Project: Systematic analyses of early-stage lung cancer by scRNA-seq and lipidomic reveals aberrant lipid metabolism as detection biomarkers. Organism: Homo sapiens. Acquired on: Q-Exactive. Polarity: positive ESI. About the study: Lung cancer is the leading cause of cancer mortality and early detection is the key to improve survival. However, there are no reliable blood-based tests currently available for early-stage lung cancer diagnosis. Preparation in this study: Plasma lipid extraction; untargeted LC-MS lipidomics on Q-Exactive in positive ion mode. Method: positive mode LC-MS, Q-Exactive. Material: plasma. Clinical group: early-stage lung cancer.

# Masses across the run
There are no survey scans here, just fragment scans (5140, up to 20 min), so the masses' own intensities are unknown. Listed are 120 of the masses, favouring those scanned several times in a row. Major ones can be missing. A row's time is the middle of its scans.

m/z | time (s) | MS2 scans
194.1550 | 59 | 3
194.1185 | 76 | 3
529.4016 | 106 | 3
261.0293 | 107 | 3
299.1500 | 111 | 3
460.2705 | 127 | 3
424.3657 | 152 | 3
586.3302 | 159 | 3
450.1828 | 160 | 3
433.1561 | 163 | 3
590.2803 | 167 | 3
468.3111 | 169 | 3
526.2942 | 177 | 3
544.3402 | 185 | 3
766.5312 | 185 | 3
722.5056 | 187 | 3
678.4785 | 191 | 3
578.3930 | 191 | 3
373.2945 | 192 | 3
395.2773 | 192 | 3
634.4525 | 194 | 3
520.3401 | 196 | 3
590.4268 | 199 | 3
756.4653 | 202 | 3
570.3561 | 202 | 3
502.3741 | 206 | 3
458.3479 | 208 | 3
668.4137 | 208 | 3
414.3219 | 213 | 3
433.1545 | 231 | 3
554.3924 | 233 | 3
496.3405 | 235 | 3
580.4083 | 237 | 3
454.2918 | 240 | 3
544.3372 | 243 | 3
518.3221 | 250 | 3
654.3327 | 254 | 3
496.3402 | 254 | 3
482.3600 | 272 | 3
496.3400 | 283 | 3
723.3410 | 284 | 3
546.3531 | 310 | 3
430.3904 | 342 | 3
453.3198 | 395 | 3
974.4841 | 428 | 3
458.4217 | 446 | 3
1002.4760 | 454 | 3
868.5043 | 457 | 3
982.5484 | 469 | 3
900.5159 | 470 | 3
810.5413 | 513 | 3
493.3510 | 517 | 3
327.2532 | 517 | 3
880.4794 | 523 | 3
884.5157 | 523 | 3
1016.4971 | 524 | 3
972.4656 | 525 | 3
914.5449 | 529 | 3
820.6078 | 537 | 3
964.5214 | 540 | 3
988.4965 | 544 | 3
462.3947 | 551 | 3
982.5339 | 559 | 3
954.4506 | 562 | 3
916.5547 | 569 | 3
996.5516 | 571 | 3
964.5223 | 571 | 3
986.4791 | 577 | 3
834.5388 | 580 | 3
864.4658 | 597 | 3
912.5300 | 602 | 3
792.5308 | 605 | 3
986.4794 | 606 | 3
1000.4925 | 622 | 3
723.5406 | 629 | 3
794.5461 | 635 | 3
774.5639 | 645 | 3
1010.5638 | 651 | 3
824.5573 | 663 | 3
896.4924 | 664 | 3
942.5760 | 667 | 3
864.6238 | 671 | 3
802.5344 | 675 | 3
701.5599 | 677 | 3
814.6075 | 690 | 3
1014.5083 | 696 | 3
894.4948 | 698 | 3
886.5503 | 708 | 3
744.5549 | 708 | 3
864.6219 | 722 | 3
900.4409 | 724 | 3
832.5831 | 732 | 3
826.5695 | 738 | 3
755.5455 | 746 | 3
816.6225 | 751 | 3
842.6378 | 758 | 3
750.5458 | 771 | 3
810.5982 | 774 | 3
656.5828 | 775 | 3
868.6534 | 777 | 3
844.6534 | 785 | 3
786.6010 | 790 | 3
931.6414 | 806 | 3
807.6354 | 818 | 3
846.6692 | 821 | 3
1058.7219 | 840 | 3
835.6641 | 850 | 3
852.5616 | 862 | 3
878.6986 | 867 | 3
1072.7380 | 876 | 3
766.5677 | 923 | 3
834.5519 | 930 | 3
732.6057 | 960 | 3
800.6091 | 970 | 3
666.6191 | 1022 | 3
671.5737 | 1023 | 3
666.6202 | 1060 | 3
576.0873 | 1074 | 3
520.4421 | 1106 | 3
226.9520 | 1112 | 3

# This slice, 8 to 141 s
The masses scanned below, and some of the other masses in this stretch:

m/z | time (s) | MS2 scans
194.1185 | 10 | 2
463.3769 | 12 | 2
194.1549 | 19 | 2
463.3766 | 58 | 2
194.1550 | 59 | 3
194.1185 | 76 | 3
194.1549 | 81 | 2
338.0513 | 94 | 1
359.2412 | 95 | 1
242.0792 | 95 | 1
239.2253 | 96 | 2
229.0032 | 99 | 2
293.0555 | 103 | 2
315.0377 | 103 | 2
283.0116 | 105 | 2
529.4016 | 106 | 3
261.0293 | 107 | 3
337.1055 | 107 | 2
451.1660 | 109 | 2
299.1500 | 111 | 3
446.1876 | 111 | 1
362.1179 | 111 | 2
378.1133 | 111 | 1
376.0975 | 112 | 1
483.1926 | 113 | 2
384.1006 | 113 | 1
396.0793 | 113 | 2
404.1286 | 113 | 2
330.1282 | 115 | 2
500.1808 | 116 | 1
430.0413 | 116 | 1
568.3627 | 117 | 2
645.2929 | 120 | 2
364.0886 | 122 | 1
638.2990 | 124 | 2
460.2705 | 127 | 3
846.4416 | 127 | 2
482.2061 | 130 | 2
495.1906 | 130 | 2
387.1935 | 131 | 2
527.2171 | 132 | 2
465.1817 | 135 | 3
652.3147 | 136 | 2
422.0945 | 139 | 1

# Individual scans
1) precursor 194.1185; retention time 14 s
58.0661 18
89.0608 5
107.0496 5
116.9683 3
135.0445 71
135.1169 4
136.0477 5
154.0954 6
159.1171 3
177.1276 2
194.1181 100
Ion formula C11H16NO2+; adduct and structure open.
Assigned peaks: 58.0661 = C3H8N+; 107.0496 = C7H7O+ (loss of C4H9NO); 135.0445 = C8H7O2+ (loss of C3H9N); 135.1169 = C10H15+ (loss of CHNO2); 194.1181 = C11H16NO2+ (precursor)
Chance of each structure for C11H16NO2 [M]+: 0.15 (4-carboxyphenyl)methyl-trimethylazanium, C[N+](C)(C)Cc1ccc(C(=O)O)cc1; 0.85 other

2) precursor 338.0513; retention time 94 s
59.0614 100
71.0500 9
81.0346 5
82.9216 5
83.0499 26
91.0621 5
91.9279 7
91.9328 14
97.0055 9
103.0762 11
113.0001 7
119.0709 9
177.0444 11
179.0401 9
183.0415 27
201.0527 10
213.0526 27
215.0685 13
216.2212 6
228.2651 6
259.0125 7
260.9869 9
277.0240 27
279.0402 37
Likely metal adduct ion.

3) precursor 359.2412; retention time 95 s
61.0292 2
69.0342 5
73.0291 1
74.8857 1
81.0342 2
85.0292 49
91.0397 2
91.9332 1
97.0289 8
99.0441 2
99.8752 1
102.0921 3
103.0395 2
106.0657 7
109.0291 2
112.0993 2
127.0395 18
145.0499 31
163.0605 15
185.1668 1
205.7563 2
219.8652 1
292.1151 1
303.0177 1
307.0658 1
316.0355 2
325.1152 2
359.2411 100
Likely formula C17H36O6 ([M+Na]+, ion C17H36NaO6+). Class: Organooxygen compounds. This ion alone may not settle the call.
Assigned peaks: 69.0342 = C4H5O+; 85.0292 = C4H5O2+; 91.0397 = C3H7O3+; 97.0289 = C5H5O2+; 109.0291 = C6H5O2+; 127.0395 = C6H7O3+; 145.0499 = C6H9O4+; 163.0605 = C6H11O5+; 359.2411 = C17H36NaO6+ (precursor)

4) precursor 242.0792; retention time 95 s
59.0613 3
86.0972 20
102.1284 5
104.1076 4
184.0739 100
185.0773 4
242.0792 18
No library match. Tentative formulas, best first: C7H17NO6P+ 0.49. Small ions: 86.0972 C5H12N+.

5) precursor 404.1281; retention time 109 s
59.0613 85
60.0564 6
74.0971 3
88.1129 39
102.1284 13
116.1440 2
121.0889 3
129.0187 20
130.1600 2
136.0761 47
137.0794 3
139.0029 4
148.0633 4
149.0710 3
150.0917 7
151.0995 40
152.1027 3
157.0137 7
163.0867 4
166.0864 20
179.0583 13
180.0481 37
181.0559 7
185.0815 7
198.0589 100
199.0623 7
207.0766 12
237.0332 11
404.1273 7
Likely formula C19H21N3O5S ([M+H]+, ion C19H22N3O5S+). Class: Benzimidazoles.
Assigned peaks: 59.0613 = C2H7N2+; 88.1129 = C5H14N+; 129.0187 = C5H5O4+; 136.0761 = C8H10NO+; 150.0917 = C9H12NO+; 151.0995 = C9H13NO+•; 157.0137 = C6H5O5+; 166.0864 = C9H12NO2+; 179.0583 = C9H9NO3+•; 180.0481 = C9H10NOS+; 185.0815 = C9H13O4+; 198.0589 = C9H12NO2S+; 207.0766 = C10H11N2O3+; 404.1273 = C19H22N3O5S+ (precursor)

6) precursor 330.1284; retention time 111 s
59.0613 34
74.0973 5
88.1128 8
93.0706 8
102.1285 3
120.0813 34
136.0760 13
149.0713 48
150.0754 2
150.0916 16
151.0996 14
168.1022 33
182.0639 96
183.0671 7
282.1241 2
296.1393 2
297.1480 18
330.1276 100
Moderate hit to Ufiprazole, COc1ccc2nc(SCc3ncc(C)c(OC)c3C)[nH]c2c1; C17H19N3O2S as [M+H]+. The formula is firmer than the structure. Compound class: Organoheterocyclic compounds / Benzimidazoles.
Assigned peaks: 93.0706 = C7H9+; 120.0813 = C8H10N+; 136.0760 = C8H10NO+; 149.0713 = C8H9N2O+; 150.0916 = C9H12NO+; 151.0996 = C9H13NO+•; 168.1022 = C9H14NO2+; 182.0639 = C9H12NOS+; 282.1241 = C16H16N3O2+ (loss of CH4S); 296.1393 = C17H18N3O2+ (loss of H2S); 297.1480 = C17H19N3O2+•; 330.1276 = C17H20N3O2S+ (precursor)

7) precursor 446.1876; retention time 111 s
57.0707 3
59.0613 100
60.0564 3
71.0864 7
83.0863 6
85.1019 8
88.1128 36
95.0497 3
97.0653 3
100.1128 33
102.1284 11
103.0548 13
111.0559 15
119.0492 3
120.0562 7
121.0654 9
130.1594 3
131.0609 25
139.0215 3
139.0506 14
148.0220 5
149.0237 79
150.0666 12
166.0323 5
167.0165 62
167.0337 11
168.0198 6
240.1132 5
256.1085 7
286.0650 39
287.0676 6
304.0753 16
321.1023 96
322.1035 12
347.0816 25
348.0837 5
Likely formula C21H27N5O4S ([M+H]+, ion C21H28N5O4S+). Class: Benzene and substituted derivatives.
Assigned peaks: 59.0613 = C2H7N2+; 71.0864 = C5H11+; 83.0863 = C6H11+; 85.1019 = C6H13+; 88.1128 = C5H14N+; 100.1128 = C6H14N+; 102.1284 = C6H16N+; 103.0548 = C8H7+; 111.0559 = C5H7N2O+; 120.0562 = C6H6N3+; 121.0654 = C8H9O+; 131.0609 = C8H7N2+; 139.0506 = C6H7N2O2+; 148.0220 = C8H6NS+; 149.0237 = C8H5O3+; 150.0666 = C7H8N3O+; 166.0323 = C8H8NOS+; 167.0165 = C8H7O2S+; 286.0650 = C14H12N3O2S+; 304.0753 = C14H14N3O3S+; 321.1023 = C14H17N4O3S+; 347.0816 = C15H15N4O4S+ (loss of C6H13N)
Chance of each structure for C21H27N5O4S [M+H]+: 0.13 Cc1cncc(C(=O)NCCc2ccc(S(=O)(=O)NC(=O)NC3CCCCC3)cc2)n1; 0.87 other

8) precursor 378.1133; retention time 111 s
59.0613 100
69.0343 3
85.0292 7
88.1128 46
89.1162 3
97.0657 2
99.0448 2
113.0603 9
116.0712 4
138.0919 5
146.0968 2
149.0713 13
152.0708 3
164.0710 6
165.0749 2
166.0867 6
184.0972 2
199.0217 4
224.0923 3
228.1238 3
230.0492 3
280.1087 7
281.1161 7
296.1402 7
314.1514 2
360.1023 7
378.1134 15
Tentatively COc1ccc2nc(S(=O)(=O)Cc3ncc(CO)c(OC)c3C)[nH]c2c1 or a related isomer (C17H19N3O5S, [M+H]+). Class: Benzimidazoles.
Assigned peaks: 59.0613 = C2H7N2+; 85.0292 = C4H5O2+; 88.1128 = C5H14N+; 113.0603 = C6H9O2+; 116.0712 = C5H10NO2+; 138.0919 = C8H12NO+; 149.0713 = C8H9N2O+; 164.0710 = C9H10NO2+; 166.0867 = C9H12NO2+; 280.1087 = C16H14N3O2+; 281.1161 = C13H17N2O5+ (loss of C4H3NS); 296.1402 = C17H18N3O2+ (loss of H2O3S); 360.1023 = C17H18N3O4S+ (loss of H2O); 378.1134 = C17H20N3O5S+ (precursor)
Chance of each structure for C17H19N3O5S [M+H]+: 0.12 COc1ccc2nc(S(=O)(=O)Cc3ncc(CO)c(OC)c3C)[nH]c2c1; 0.88 other

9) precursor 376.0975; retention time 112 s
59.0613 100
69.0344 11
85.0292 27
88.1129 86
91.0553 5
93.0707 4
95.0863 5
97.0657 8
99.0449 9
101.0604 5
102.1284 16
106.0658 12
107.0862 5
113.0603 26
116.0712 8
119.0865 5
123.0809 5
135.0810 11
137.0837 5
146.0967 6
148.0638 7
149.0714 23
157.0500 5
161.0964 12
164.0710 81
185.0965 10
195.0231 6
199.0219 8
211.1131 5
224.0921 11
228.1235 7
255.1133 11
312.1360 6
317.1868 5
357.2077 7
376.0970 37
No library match. Tentative formulas, best first: C17H18N3O5S+ 0.18. Small ions: 116.0712 C5H10NO2+, 106.0658 C7H8N+, 102.1284 C6H16N+, 88.1129 C5H14N+, 85.0292 C4H5O2+, 69.0344 C4H5O+, 59.0613 C2H7N2+.

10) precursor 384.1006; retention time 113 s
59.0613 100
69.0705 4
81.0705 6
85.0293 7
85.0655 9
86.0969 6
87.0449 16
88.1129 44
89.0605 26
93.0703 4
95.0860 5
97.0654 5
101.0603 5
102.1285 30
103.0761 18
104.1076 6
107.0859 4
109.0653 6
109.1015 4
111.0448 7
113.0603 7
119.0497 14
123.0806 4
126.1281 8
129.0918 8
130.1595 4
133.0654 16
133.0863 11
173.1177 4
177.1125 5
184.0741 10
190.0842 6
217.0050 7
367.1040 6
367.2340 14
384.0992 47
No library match. Tentative formulas, best first: C19H18N3O4S+ 0.39. Small ions: 126.1281 C8H16N+, 104.1076 C5H14NO+, 102.1285 C6H16N+, 95.0860 C7H11+, 89.0605 C4H9O2+, 88.1129 C5H14N+, 87.0449 C4H7O2+, 86.0969 C5H12N+, 85.0293 C4H5O2+, 81.0705 C6H9+, 59.0613 C2H7N2+. Often a marker: 89.0605 (polyethylene glycol unit); isomers are possible.

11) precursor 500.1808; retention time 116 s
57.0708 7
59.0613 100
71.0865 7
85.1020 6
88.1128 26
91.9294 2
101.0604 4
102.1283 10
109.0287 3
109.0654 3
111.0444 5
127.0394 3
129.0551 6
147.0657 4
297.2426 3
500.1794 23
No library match. Formula: undetermined. Small ions: 102.1283 C6H16N+, 88.1128 C5H14N+, 85.1020 C6H13+, 71.0865 C5H11+, 59.0613 C2H7N2+, 57.0708 C4H9+.

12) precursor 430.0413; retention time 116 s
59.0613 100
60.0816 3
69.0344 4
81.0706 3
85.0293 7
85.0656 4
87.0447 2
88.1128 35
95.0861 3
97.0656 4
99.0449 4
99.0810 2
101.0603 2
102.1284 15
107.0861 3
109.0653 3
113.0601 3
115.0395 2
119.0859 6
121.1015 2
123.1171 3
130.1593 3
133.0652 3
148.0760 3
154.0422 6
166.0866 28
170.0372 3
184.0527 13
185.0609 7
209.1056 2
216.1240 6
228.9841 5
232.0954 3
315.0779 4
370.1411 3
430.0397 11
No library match. Formula: undetermined. Small ions: 119.0859 C9H11+, 102.1284 C6H16N+, 88.1128 C5H14N+, 85.0293 C4H5O2+, 59.0613 C2H7N2+.

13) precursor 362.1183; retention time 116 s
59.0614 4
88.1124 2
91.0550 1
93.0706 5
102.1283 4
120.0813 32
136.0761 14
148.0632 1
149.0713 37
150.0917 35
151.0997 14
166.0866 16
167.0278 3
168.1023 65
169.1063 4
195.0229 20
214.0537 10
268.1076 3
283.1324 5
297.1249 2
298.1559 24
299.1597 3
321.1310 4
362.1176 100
Tentative: Omeprazole sulfone (C17H19N3O4S, [M+H]+), Cc1c(CS(=O)(=O)c2nc3cc(OC)ccc3[nH]2)ncc(C)c1OC, or a close isomer. Compound class: Organoheterocyclic compounds / Benzimidazoles.
Assigned peaks: 91.0550 = C7H7+; 93.0706 = C7H9+; 120.0813 = C8H10N+; 136.0761 = C8H10NO+; 149.0713 = C8H9N2O+; 150.0917 = C9H12NO+; 151.0997 = C9H13NO+•; 166.0866 = C9H12NO2+; 168.1023 = C9H14NO2+; 214.0537 = C9H12NO3S+; 298.1559 = C17H20N3O2+ (loss of O2S); 362.1176 = C17H20N3O4S+ (precursor)

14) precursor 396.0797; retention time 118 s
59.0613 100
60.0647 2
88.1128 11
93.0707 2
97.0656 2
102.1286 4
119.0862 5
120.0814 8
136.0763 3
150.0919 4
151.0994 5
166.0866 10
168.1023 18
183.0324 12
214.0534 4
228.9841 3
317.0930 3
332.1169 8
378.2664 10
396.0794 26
Likely formula C17H18ClN3O4S ([M+H]+, ion C17H19ClN3O4S+).
Assigned peaks: 59.0613 = C2H7N2+; 88.1128 = C5H14N+; 119.0862 = C9H11+; 120.0814 = C8H10N+; 150.0919 = C9H12NO+; 166.0866 = C9H12NO2+; 168.1023 = C9H14NO2+; 183.0324 = C8H8ClN2O+; 214.0534 = C9H12NO3S+; 332.1169 = C17H19ClN3O2+ (loss of O2S); 396.0794 = C17H19ClN3O4S+ (precursor)

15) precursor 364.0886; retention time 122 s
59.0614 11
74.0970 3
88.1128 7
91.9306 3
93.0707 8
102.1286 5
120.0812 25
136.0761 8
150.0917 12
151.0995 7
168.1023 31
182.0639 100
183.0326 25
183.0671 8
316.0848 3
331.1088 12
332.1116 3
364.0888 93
Likely formula C17H18ClN3O2S ([M+H]+, ion C17H19ClN3O2S+). Class: Benzimidazoles.
Assigned peaks: 59.0614 = C2H7N2+; 88.1128 = C5H14N+; 93.0707 = C7H9+; 120.0812 = C8H10N+; 136.0761 = C8H10NO+; 150.0917 = C9H12NO+; 168.1023 = C9H14NO2+; 182.0639 = C9H12NOS+; 183.0326 = C8H8ClN2O+; 331.1088 = C17H18ClN3O2+•; 364.0888 = C17H19ClN3O2S+ (precursor)
Chance of each structure for C17H18ClN3O2S [M+H]+: 0.12 COc1cc2nc(SCc3ncc(C)c(OC)c3C)[nH]c2cc1Cl (in silico); 0.88 other

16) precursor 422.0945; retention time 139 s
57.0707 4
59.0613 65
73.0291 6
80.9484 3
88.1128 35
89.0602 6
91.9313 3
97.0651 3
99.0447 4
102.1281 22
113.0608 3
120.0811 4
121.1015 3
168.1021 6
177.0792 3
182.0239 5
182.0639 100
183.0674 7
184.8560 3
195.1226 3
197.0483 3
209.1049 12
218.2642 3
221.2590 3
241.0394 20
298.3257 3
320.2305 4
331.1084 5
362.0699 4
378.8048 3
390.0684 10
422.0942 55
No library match. Tentative formulas, best first: C19H21ClN3O4S+ 0.13. Mass differences fit CH4O to 390.0684. Small ions: 102.1281 C6H16N+, 89.0602 C4H9O2+, 88.1128 C5H14N+, 73.0291 C3H5O2+, 59.0613 C2H7N2+.

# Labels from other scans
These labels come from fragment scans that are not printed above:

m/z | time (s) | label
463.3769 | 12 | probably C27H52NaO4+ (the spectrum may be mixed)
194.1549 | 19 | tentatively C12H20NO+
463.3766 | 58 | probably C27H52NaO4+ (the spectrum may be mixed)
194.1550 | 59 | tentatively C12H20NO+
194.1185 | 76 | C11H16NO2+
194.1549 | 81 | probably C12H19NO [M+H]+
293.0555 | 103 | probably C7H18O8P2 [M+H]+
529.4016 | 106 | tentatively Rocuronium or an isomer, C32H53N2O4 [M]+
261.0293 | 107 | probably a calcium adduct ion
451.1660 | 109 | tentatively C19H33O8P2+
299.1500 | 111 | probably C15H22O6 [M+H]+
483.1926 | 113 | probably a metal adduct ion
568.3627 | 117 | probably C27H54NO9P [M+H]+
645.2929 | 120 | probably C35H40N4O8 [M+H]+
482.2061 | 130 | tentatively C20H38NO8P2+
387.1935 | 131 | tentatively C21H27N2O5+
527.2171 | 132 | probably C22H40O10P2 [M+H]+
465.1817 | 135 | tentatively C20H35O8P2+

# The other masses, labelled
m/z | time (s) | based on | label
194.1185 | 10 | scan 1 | C11H16NO2+
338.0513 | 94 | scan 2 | probably a metal adduct ion
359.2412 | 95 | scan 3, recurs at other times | probably C17H36O6 [M+Na]+ (perhaps background, or a peak's tail)
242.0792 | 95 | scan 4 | unassigned
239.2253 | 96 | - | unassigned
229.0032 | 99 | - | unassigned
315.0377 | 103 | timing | probably [M+Na]+ of the molecule that gives 293.0555 (C7H18O8P2)
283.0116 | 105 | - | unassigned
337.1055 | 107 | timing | probably [M+K]+ of the molecule that gives 299.1500 (C15H22O6)
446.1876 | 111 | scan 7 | probably C21H27N5O4S [M+H]+
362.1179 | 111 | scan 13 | tentatively Omeprazole sulfone or an isomer, C17H19N3O4S [M+H]+
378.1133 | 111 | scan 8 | tentatively COc1ccc2nc(S(=O)(=O)Cc3ncc(CO)c(OC)c3C)[nH]c2c1 or an isomer, C17H19N3O5S [M+H]+
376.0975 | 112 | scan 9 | unassigned
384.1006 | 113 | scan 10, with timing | probably [M+Na]+ of the molecule that gives 362.1179 (tentatively Omeprazole sulfone or an isomer)
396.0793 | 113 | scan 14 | probably C17H18ClN3O4S [M+H]+
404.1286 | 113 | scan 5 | probably C19H21N3O5S [M+H]+
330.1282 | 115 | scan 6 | tentatively Ufiprazole or an isomer, C17H19N3O2S [M+H]+
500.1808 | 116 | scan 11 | unassigned
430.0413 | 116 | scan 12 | unassigned
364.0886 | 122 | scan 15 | probably C17H18ClN3O2S [M+H]+
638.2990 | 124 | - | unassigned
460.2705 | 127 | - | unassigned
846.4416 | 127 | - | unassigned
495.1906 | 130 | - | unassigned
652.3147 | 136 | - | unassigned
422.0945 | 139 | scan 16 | unassigned

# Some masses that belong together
- At 103 s, 2 masses probably come from one molecule, C7H18O8P2: 293.0555 [M+H]+ and 315.0377 [M+Na]+.
- At 111 s, 2 masses probably come from one molecule, C15H22O6: 299.1500 [M+H]+ and 337.1055 [M+K]+.
- At 111 s, 2 masses probably come from one molecule, tentatively Omeprazole sulfone or an isomer (C17H19N3O4S): 362.1179 [M+H]+ and 384.1006 [M+Na]+.